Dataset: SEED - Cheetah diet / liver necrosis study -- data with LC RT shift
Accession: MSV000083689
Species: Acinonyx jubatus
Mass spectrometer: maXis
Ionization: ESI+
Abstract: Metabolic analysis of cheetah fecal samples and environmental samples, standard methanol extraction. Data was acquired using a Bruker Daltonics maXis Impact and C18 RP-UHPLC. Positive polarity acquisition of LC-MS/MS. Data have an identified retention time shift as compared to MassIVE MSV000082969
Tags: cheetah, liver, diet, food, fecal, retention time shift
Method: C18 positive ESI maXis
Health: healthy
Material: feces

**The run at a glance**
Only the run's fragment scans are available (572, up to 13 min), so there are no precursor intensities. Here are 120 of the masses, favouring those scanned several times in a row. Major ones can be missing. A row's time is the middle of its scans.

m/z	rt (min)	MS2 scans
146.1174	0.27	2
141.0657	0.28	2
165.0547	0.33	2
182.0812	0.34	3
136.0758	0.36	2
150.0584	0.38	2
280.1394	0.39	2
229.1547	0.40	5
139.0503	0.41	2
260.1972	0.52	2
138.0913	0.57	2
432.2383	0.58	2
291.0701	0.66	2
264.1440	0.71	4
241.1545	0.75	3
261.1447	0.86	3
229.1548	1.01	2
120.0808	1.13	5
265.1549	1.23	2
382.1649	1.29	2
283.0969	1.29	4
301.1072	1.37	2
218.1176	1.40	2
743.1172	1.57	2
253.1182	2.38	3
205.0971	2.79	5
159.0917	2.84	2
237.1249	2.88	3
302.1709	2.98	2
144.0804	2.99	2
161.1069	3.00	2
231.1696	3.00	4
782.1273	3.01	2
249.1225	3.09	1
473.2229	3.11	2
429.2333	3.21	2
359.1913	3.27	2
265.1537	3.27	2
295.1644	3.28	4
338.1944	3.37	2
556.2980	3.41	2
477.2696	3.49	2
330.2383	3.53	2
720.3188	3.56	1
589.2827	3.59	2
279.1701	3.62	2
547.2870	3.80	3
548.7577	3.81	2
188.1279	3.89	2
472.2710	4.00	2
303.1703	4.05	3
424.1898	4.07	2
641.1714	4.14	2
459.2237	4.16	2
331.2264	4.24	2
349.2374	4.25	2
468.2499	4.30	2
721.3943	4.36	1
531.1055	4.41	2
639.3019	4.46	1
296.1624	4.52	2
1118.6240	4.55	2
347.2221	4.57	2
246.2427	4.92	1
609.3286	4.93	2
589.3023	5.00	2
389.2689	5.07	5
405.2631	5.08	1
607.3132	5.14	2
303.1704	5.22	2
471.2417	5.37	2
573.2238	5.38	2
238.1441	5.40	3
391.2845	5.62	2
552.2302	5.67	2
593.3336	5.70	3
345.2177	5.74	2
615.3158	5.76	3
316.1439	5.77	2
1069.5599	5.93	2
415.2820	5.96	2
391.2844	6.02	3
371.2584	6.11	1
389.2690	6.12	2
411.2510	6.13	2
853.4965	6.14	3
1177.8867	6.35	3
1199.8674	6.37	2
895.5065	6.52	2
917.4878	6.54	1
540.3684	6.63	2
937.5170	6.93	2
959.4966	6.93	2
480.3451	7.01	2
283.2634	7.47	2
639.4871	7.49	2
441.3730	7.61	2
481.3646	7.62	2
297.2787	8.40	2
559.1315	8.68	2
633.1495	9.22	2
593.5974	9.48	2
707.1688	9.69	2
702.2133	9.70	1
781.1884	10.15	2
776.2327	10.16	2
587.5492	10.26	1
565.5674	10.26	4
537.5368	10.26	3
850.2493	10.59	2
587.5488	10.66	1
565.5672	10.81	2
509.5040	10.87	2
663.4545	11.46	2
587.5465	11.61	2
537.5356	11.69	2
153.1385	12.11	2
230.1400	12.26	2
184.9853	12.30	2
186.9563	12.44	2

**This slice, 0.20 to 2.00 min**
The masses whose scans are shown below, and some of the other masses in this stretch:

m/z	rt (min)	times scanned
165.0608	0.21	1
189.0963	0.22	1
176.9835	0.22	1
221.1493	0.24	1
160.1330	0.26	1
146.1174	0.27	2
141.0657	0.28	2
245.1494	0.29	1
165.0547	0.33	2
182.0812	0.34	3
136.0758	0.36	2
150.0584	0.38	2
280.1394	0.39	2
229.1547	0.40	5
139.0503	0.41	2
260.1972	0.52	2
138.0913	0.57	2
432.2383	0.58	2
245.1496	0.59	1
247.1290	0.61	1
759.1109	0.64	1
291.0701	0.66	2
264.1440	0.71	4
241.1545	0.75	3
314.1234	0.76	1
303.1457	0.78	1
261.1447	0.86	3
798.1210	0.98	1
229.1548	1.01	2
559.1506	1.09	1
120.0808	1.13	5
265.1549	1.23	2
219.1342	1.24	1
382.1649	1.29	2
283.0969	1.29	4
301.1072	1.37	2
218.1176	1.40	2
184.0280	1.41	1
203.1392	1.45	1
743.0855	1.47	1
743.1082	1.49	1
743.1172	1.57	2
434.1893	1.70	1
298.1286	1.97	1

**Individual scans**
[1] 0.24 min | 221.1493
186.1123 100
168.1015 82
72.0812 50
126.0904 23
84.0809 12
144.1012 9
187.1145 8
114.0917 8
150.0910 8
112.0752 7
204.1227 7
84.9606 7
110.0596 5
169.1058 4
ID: C9H21N2O4+; most likely C9H20N2O4 as [M+H]+. No structure assigned.
Peak formulas, by exact mass: 204.1227 C9H18NO4+ | 186.1123 C9H16NO3+ | 168.1015 C9H14NO2+ | 150.0910 C9H12NO+ | 144.1012 C7H14NO2+ | 126.0904 C7H12NO+ | 114.0917 C6H12NO+ | 112.0752 C6H10NO+ | 110.0596 C6H8NO+ | 84.0809 C5H10N+ | 72.0812 C4H10N+
Candidates for C9H20N2O4 [M+H]+, with the chance of each: NCCCCNCC(=O)C(O)C(O)CO (in silico), p=0.18 | something else, p=0.82

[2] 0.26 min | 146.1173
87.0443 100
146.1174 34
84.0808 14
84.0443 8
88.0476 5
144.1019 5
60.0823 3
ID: [M]+ of C7H16NO2; best candidate, uncertain: Acetylcholine, CC(=O)OCC[N+](C)(C)C.
Peak formulas, by exact mass: 146.1174 precursor | 87.0443 C4H7O2+ | 84.0808 C5H10N+ | 84.0443 C4H6NO+
Candidates for C7H16NO2 [M]+, with the chance of each: Acetylcholine, CC(=O)OCC[N+](C)(C)C, p=0.57 | Deoxycarnitine, C[N+](C)(C)CCCC(=O)O, p=0.09 | something else, p=0.34

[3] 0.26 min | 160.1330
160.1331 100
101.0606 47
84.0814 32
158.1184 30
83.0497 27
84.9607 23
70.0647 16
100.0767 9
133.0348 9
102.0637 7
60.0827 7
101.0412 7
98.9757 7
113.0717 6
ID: Ion formula C8H18NO2+; adduct and structure open. This scan alone may not settle the call.
Peak formulas, by exact mass: 160.1331 precursor | 101.0606 C5H9O2+ | 84.0814 C5H10N+ | 83.0497 C5H7O+ | 70.0647 C4H8N+

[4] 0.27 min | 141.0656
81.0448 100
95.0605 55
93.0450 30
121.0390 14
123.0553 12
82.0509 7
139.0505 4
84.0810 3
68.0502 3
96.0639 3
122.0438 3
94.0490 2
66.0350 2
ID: [M+H]+ of C6H8N2O2; best candidate, uncertain: imidazole propionate, O=C(O)CCc1c[nH]cn1.
Peak formulas, by exact mass: 123.0553 C6H7N2O+ | 95.0605 C5H7N2+ | 93.0450 C5H5N2+ | 81.0448 C4H5N2+
Candidates for C6H8N2O2 [M+H]+, with the chance of each: imidazole propionate, O=C(O)CCc1c[nH]cn1, p=0.69 | something else, p=0.31

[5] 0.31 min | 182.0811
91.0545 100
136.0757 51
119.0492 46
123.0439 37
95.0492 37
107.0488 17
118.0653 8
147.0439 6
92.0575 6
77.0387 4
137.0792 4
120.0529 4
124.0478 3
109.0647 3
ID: Neutral formula C9H11NO3 ([M+H]+); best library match Tyrosine, SMILES O=C(O)C(N)Cc1ccc(O)cc1.
Peak formulas, by exact mass: 147.0439 C9H7O2+ | 136.0757 C8H10NO+ tyrosine immonium | 123.0439 C7H7O2+ | 119.0492 C8H7O+ | 118.0653 C8H8N+ | 109.0647 C7H9O+ from *Cc1ccc(O)cc1 | 107.0488 C7H7O+ hydroxybenzyl | 95.0492 C6H7O+ from *c1ccc(O)cc1 | 91.0545 C7H7+ benzyl/tropylium | 77.0387 C6H5+ phenyl

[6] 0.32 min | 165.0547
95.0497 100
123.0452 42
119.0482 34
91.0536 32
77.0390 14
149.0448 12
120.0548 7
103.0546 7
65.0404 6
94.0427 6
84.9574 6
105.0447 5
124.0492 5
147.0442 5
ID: Best ion formula, uncertain: C9H9O3+. This scan alone may not settle the call.
Peak formulas, by exact mass: 147.0442 C9H7O2+ | 119.0482 C8H7O+ | 103.0546 C8H7+ | 95.0497 C6H7O+ | 91.0536 C7H7+ | 77.0390 C6H5+

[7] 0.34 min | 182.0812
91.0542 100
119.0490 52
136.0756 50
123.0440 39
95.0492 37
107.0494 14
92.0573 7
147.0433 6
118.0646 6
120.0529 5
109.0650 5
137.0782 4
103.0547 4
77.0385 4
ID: [M+H]+ of Tyrosine (C9H11NO3); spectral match. NC(Cc1ccc(O)cc1)C(=O)O.
Peak formulas, by exact mass: 147.0433 C9H7O2+ | 136.0756 C8H10NO+ tyrosine immonium | 123.0440 C7H7O2+ | 119.0490 C8H7O+ | 118.0646 C8H8N+ | 109.0650 C7H9O+ from *Cc1ccc(O)cc1 | 107.0494 C7H7O+ hydroxybenzyl | 103.0547 C8H7+ | 95.0492 C6H7O+ from *c1ccc(O)cc1 | 91.0542 C7H7+ benzyl/tropylium | 77.0385 C6H5+ phenyl

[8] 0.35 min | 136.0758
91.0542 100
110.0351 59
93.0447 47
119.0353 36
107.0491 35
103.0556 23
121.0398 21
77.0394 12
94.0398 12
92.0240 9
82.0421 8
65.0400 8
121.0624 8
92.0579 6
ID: Ion formula C8H10NO+; adduct and structure open. This scan alone may not settle the call.

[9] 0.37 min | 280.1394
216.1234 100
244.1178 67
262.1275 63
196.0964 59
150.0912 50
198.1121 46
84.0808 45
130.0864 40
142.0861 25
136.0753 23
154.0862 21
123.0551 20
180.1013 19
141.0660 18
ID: C11H22NO7+; most likely C11H21NO7 as [M+H]+. No structure assigned.
Peak formulas, by exact mass: 262.1275 C11H20NO6+ | 244.1178 C11H18NO5+ | 216.1234 C10H18NO4+ | 198.1121 C10H16NO3+ | 196.0964 C10H14NO3+ | 180.1013 C10H14NO2+ | 154.0862 C8H12NO2+ | 150.0912 C9H12NO+ | 142.0861 C7H12NO2+ | 136.0753 C8H10NO+ | 130.0864 C6H12NO2+ | 84.0808 C5H10N+

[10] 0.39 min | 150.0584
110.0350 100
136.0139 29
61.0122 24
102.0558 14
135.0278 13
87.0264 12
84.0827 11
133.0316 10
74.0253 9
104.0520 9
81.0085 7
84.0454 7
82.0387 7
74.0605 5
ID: Ion formula C5H12NO2S+; adduct and structure open. This scan alone may not settle the call. Much of the strong signal is not assigned to this ion.

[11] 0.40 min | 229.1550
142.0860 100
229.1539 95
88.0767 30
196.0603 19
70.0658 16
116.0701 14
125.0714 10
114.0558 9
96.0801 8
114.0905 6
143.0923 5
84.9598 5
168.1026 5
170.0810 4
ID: Best ion formula, uncertain: C11H21N2O3+. This scan alone may not settle the call.
Peak formulas, by exact mass: 229.1539 precursor | 170.0810 C8H12NO3+ | 168.1026 C9H14NO2+ | 142.0860 C7H12NO2+ | 125.0714 C6H9N2O+ | 116.0701 C5H10NO2+ | 114.0905 C6H12NO+ | 114.0558 C5H8NO2+ | 96.0801 C6H10N+ | 88.0767 C4H10NO+ | 70.0658 C4H8N+

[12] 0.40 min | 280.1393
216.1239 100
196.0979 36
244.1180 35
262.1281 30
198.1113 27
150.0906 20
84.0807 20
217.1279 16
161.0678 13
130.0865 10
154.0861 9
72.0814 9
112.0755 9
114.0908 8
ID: C11H22NO7+; most likely C11H21NO7 as [M+H]+. No structure assigned. Class: Carboxylic acids and derivatives.
Peak formulas, by exact mass: 262.1281 C11H20NO6+ | 244.1180 C11H18NO5+ | 216.1239 C10H18NO4+ | 154.0861 C8H12NO2+ | 150.0906 C9H12NO+ | 130.0865 C6H12NO2+ | 114.0908 C6H12NO+ | 112.0755 C6H10NO+ | 84.0807 C5H10N+ | 72.0814 C4H10N+
Candidates for C11H21NO7 [M+H]+, with the chance of each: CC(C)C(NCC(=O)C(O)C(O)C(O)CO)C(=O)O, p=0.22 | N-(1-Deoxy-1-fructosyl)valine, CC(C)C(NCC1(O)OC(CO)C(O)C1O)C(=O)O, p=0.20 | N-(1-deoxy-fructopyranos-1-yl)-valine betaine, CC(C)C(NCC1(O)OCC(O)C(O)C1O)C(=O)O, p=0.19 | CC(C)C(NC(C=O)C(O)C(O)C(O)CO)C(=O)O, p=0.08 | something else, p=0.31

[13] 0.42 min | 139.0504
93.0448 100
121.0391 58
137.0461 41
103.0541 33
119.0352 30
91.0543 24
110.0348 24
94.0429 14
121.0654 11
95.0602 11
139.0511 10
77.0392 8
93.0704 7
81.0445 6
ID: [M+H]+ of C6H6N2O2, probably Urocanic acid, O=C(O)C=Cc1cnc[nH]1.

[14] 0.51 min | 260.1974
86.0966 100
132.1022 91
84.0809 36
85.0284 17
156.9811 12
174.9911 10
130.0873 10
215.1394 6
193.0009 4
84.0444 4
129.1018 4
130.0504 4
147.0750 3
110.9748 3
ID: Ion formula C12H26N3O3+; adduct and structure open. Class: Carboxylic acids and derivatives.
Peak formulas, by exact mass: 215.1394 C10H19N2O3+ | 132.1022 C6H14NO2+ | 86.0966 C5H12N+ | 85.0284 C4H5O2+ | 84.0809 C5H10N+ | 84.0444 C4H6NO+

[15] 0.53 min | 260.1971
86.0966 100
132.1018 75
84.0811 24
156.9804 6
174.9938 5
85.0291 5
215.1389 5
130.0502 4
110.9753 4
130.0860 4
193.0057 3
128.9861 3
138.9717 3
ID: Ion formula C12H26N3O3+; adduct and structure open.
Peak formulas, by exact mass: 215.1389 C10H19N2O3+ | 132.1018 C6H14NO2+ | 130.0860 C6H12NO2+ | 130.0502 C5H8NO3+ | 86.0966 C5H12N+ | 85.0291 C4H5O2+ | 84.0811 C5H10N+

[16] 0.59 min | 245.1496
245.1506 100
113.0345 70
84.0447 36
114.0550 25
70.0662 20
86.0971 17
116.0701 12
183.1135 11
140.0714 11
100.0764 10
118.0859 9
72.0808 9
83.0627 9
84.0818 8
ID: Ion formula C11H21N2O4+; adduct and structure open.
Peak formulas, by exact mass: 245.1506 precursor | 183.1135 C9H15N2O2+ | 140.0714 C7H10NO2+ | 118.0859 C5H12NO2+ | 116.0701 C5H10NO2+ | 114.0550 C5H8NO2+ | 113.0345 C4H5N2O2+ | 100.0764 C5H10NO+ | 86.0971 C5H12N+ | 84.0447 C4H6NO+ | 72.0808 C4H10N+

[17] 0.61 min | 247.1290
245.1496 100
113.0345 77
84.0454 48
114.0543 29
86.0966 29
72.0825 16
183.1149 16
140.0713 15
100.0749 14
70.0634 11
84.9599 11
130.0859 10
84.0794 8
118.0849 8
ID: Best ion formula, uncertain: C10H19N2O5+. This ion alone may not settle the call.

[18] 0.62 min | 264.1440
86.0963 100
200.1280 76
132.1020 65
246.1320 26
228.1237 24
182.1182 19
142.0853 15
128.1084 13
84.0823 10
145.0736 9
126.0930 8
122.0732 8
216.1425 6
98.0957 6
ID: C11H22NO6+; most likely C11H21NO6 as [M+H]+. No structure assigned. Class: Carboxylic acids and derivatives.
Peak formulas, by exact mass: 228.1237 C11H18NO4+ | 200.1280 C10H18NO3+ | 182.1182 C10H16NO2+ | 142.0853 C7H12NO2+ | 132.1020 C6H14NO2+ | 98.0957 C6H12N+ | 86.0963 C5H12N+
Candidates for C11H21NO6 [M+H]+, with the chance of each: CCC(C)C(NCC(=O)C(O)C(O)CO)C(=O)O, p=0.27 | CC(C)CC(NCC(=O)C(O)C(O)CO)C(=O)O, p=0.19 | something else, p=0.54

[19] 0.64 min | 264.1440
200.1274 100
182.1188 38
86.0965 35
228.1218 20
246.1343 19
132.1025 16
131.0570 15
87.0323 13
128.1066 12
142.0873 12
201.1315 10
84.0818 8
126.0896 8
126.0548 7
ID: C11H22NO6+; most likely C11H21NO6 as [M+H]+. No structure assigned. Class: Carboxylic acids and derivatives.
Peak formulas, by exact mass: 246.1343 C11H20NO5+ | 200.1274 C10H18NO3+ | 132.1025 C6H14NO2+ | 128.1066 C7H14NO+ | 126.0548 C6H8NO2+ | 86.0965 C5H12N+
Candidates for C11H21NO6 [M+H]+, with the chance of each: CC(C)CC(NCC(=O)C(O)C(O)CO)C(=O)O, p=0.19 | CC(C)CC(NCC1(O)OCC(O)C1O)C(=O)O (in silico), p=0.16 | something else, p=0.65

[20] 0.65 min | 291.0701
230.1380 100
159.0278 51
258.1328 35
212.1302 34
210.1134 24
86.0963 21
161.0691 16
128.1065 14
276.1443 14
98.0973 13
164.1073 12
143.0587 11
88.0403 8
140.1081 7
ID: Ion formula C10H12N4NaO5+; adduct and structure open. Much of the strong signal is not assigned to this ion.

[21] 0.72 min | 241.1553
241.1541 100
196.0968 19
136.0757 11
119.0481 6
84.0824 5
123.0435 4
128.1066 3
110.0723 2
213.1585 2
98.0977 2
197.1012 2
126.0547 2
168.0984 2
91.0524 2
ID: Ion formula C12H21N2O3+; adduct and structure open.
Peak formulas, by exact mass: 241.1541 precursor | 196.0968 C10H14NO3+ | 136.0757 C8H10NO+ | 128.1066 C7H14NO+ | 126.0547 C6H8NO2+ | 123.0435 C7H7O2+

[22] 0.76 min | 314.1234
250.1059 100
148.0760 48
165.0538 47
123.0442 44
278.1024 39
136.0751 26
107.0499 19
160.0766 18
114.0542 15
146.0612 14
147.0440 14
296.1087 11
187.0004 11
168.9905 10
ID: C14H20NO7+; most likely C14H19NO7 as [M+H]+. No structure assigned.
Peak formulas, by exact mass: 278.1024 C14H16NO5+ | 165.0538 C9H9O3+ | 160.0766 C10H10NO+ | 148.0760 C9H10NO+ | 147.0440 C9H7O2+ | 136.0751 C8H10NO+ | 123.0442 C7H7O2+ | 114.0542 C5H8NO2+ | 107.0499 C7H7O+
Candidates for C14H19NO7 [M+H]+, with the chance of each: O=C(O)C(Cc1ccc(O)cc1)NCC1(O)OCC(O)C1O (in silico), p=0.14 | O=C(O)C(Cc1ccc(O)cc1)NCC(=O)C(O)C(O)CO (in silico), p=0.07 | something else, p=0.79

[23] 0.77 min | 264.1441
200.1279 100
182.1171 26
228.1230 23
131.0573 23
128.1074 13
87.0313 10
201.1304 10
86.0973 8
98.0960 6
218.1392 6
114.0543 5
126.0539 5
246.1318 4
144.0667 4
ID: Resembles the [M+H]+ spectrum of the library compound (CC(C)(C)C(N)C(=O)OCC(=O)C(O)C(O)C(O)CO, m/z 294.1547); the precursor differs by -CH2O. So [M+H]+ of C11H21NO6. The link is tentative.
Peak formulas, by exact mass: 228.1230 C11H18NO4+ | 218.1392 C10H20NO4+ | 200.1279 C10H18NO3+ | 182.1171 C10H16NO2+ | 128.1074 C7H14NO+ | 98.0960 C6H12N+ | 86.0973 C5H12N+

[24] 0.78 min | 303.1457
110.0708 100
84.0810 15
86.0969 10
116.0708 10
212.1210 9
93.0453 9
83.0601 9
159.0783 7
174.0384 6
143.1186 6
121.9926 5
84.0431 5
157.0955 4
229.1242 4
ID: Best ion formula, uncertain: C15H19N4O3+.
Peak formulas, by exact mass: 143.1186 C7H15N2O+ | 116.0708 C5H10NO2+ | 110.0708 C5H8N3+ | 93.0453 C5H5N2+ | 86.0969 C5H12N+ | 84.0810 C5H10N+ | 83.0601 C4H7N2+
Candidates for C15H18N4O3 [M+H]+, with the chance of each: Histidinyl-Phenylalanine, NC(Cc1cnc[nH]1)C(=O)NC(Cc1ccccc1)C(=O)O, p=0.39 | something else, p=0.61

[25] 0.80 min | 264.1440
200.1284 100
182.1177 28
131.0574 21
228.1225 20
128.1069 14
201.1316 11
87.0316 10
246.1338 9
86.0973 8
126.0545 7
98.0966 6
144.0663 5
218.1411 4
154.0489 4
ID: C11H22NO6+; most likely C11H21NO6 as [M+H]+. No structure assigned. Class: Carboxylic acids and derivatives.
Peak formulas, by exact mass: 246.1338 C11H20NO5+ | 228.1225 C11H18NO4+ | 200.1284 C10H18NO3+ | 182.1177 C10H16NO2+ | 144.0663 C6H10NO3+ | 128.1069 C7H14NO+ | 126.0545 C6H8NO2+ | 98.0966 C6H12N+ | 86.0973 C5H12N+
Candidates for C11H21NO6 [M+H]+, with the chance of each: CC(C)CC(NCC(=O)C(O)C(O)CO)C(=O)O, p=0.19 | CC(C)CC(NCC1(O)OCC(O)C1O)C(=O)O (in silico), p=0.16 | something else, p=0.65

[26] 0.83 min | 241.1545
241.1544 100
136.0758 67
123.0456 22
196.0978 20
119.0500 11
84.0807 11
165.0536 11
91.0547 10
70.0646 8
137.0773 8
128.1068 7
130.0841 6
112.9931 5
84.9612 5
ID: Ion formula C12H21N2O3+; adduct and structure open. This scan alone may not settle the call.
Peak formulas, by exact mass: 241.1544 precursor | 196.0978 C10H14NO3+ | 136.0758 C8H10NO+ | 128.1068 C7H14NO+ | 119.0500 C8H7O+ | 91.0547 C7H7+ | 84.0807 C5H10N+ | 70.0646 C4H8N+

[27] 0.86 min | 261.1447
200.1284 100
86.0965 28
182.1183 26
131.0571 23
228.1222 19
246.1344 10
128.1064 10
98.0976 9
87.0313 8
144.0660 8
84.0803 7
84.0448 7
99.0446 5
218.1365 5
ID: Best ion formula, uncertain: C11H21N2O5+.
Peak formulas, by exact mass: 200.1284 C10H18NO3+ | 182.1183 C10H16NO2+ | 144.0660 C6H10NO3+ | 128.1064 C7H14NO+ | 99.0446 C5H7O2+ | 86.0965 C5H12N+ | 84.0803 C5H10N+ | 84.0448 C4H6NO+

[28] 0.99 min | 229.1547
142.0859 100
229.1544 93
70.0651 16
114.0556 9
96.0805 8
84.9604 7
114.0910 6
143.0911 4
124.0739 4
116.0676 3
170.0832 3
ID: [M]+ of C11H21N2O3; best candidate, uncertain: Tmap, CC(C(=O)N1CCCC1C(=O)[O-])[N+](C)(C)C.
Peak formulas, by exact mass: 229.1544 precursor | 142.0859 C7H12NO2+ | 114.0910 C6H12NO+ | 114.0556 C5H8NO2+ | 96.0805 C6H10N+ | 70.0651 C4H8N+
Candidates, with the chance of each: Tmap, CC(C(=O)N1CCCC1C(=O)[O-])[N+](C)(C)C as [M]+, p=0.68 | C[N+](C)(C)CCC(=O)N1CCCC1C(=O)O as [M]+ (in silico), p=0.03 | something else, p=0.29

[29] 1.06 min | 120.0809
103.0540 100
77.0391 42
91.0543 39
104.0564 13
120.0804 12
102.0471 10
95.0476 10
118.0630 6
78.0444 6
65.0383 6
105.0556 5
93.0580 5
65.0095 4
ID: Ion formula C8H10N+; adduct and structure open.
Peak formulas, by exact mass: 120.0804 precursor | 103.0540 C8H7+ | 102.0471 C8H6+• | 91.0543 C7H7+ | 77.0391 C6H5+ | 65.0383 C5H5+

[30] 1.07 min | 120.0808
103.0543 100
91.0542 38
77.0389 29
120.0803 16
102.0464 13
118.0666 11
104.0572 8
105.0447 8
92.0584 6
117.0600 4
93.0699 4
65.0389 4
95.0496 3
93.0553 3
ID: Ion formula C8H10N+; adduct and structure open.
Peak formulas, by exact mass: 120.0803 precursor | 103.0543 C8H7+ | 102.0464 C8H6+• | 93.0699 C7H9+ | 91.0542 C7H7+ | 77.0389 C6H5+

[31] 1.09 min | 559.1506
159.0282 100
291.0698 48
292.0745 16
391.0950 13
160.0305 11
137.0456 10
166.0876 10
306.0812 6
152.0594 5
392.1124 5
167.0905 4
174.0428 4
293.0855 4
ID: Ion formula C20H24N8NaO10+; adduct and structure open. Class: Purine nucleosides.
Peak formulas, by exact mass: 137.0456 C5H5N4O+

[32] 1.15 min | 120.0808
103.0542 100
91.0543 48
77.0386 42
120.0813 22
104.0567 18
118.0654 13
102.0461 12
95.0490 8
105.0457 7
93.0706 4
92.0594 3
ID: Ion formula C8H10N+; adduct and structure open.
Peak formulas, by exact mass: 120.0813 precursor | 103.0542 C8H7+ | 102.0461 C8H6+• | 93.0706 C7H9+ | 91.0543 C7H7+ | 77.0386 C6H5+

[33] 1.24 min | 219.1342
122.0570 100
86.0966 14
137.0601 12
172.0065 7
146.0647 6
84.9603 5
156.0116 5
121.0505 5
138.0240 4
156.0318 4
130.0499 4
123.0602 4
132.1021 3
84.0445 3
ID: C9H19N2O4+; most likely C9H18N2O4 as [M+H]+. No structure assigned. Class: Carboxylic acids and derivatives. This scan alone may not settle the call.
Peak formulas, by exact mass: 137.0601 C8H9O2+ | 130.0499 C5H8NO3+ | 121.0505 C4H9O4+ | 86.0966 C5H12N+
Candidates for C9H18N2O4 [M+H]+, with the chance of each: Serylleucine, CC(C)CC(NC(=O)C(N)CO)C(=O)O, p=0.16 | something else, p=0.84

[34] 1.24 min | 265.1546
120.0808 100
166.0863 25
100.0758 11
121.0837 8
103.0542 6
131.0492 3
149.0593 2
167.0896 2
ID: Tentatively 2-(5-aminopentanoylamino)-3-phenylpropanoic acid, NCCCCC(=O)NC(Cc1ccccc1)C(=O)O or a related isomer (C14H20N2O3, [M+H]+). Class: Carboxylic acids and derivatives.
Peak formulas, by exact mass: 166.0863 C9H12NO2+ | 120.0808 C8H10N+ | 103.0542 C8H7+ | 100.0758 C5H10NO+
Candidates for C14H20N2O3 [M+H]+, with the chance of each: 2-(5-aminopentanoylamino)-3-phenylpropanoic acid, NCCCCC(=O)NC(Cc1ccccc1)C(=O)O, p=0.24 | 2-(4-aminopentanoylamino)-3-phenylpropanoic acid, CC(N)CCC(=O)NC(Cc1ccccc1)C(=O)O, p=0.11 | 2-[(4-amino-2-methylbutanoyl)amino]-3-phenylpropanoic acid, CC(CCN)C(=O)NC(Cc1ccccc1)C(=O)O, p=0.04 | something else, p=0.61

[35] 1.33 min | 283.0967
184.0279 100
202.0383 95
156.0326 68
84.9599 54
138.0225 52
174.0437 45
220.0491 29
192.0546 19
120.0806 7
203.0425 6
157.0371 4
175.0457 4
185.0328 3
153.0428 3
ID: Probably not a sample metabolite as such: calcium adduct ion, CaC11H19N2O4+.

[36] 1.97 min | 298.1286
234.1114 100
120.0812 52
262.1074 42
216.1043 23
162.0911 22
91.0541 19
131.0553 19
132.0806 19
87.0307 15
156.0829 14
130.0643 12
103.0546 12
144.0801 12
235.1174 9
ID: C14H20NO6+; most likely C14H19NO6 as [M+H]+. No structure assigned. Class: Carboxylic acids and derivatives.
Peak formulas, by exact mass: 262.1074 C14H16NO4+ | 234.1114 C13H16NO3+ | 162.0911 C10H12NO+ | 144.0801 C10H10N+ | 132.0806 C9H10N+ | 130.0643 C9H8N+ | 120.0812 C8H10N+ | 103.0546 C8H7+ | 91.0541 C7H7+
Candidates for C14H19NO6 [M+H]+, with the chance of each: O=C(O)C(Cc1ccccc1)NCC1(O)OCC(O)C1O, p=0.28 | O=CC(NC(Cc1ccccc1)C(=O)O)C(O)C(O)CO (in silico), p=0.05 | O=C(O)C(Cc1ccccc1)N=CC(O)C(O)C(O)CO (in silico), p=0.03 | something else, p=0.64

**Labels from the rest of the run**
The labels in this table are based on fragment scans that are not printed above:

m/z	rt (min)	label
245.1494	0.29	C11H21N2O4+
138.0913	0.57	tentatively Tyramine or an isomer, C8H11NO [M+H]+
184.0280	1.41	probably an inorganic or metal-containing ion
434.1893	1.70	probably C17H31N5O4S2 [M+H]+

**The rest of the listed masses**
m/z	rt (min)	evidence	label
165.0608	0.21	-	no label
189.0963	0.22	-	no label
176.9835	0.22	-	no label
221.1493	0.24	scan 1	probably C9H20N2O4 [M+H]+
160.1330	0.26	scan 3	probably C8H18NO2+
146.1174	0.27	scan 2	tentatively Acetylcholine, C7H16NO2 [M]+
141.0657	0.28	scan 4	tentatively imidazole propionate, C6H8N2O2 [M+H]+
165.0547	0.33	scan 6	tentatively C9H9O3+
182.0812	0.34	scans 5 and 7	putatively Tyrosine, C9H11NO3 [M+H]+
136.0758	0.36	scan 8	probably C8H10NO+
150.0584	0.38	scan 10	probably C5H12NO2S+ (the spectrum may be mixed)
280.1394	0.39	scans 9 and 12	probably C11H21NO7 [M+H]+
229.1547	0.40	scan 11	tentatively C11H21N2O3+
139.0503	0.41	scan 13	likely Urocanic acid, C6H6N2O2 [M+H]+
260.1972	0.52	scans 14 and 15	C12H26N3O3+
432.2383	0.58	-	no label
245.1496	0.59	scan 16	C11H21N2O4+
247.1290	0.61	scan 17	tentatively C10H19N2O5+
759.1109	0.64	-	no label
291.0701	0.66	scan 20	probably C10H12N4NaO5+ (the spectrum may be mixed)
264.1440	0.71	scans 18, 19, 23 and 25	probably C11H21NO6 [M+H]+
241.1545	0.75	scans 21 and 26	C12H21N2O3+
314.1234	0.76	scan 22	probably C14H19NO7 [M+H]+
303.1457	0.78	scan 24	tentatively C15H19N4O3+
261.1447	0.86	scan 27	tentatively C11H21N2O5+
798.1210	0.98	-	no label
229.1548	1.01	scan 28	tentatively Tmap, C11H21N2O3 [M]+
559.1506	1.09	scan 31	C20H24N8NaO10+
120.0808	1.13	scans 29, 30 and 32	C8H10N+
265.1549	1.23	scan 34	tentatively 2-(5-aminopentanoylamino)-3-phenylpropanoic acid or an isomer, C14H20N2O3 [M+H]+
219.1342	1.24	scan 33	probably C9H18N2O4 [M+H]+
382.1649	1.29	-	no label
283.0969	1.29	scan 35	probably a calcium adduct ion
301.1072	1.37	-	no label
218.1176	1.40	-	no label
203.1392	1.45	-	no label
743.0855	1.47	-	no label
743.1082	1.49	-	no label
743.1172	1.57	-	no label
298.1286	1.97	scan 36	probably C14H19NO6 [M+H]+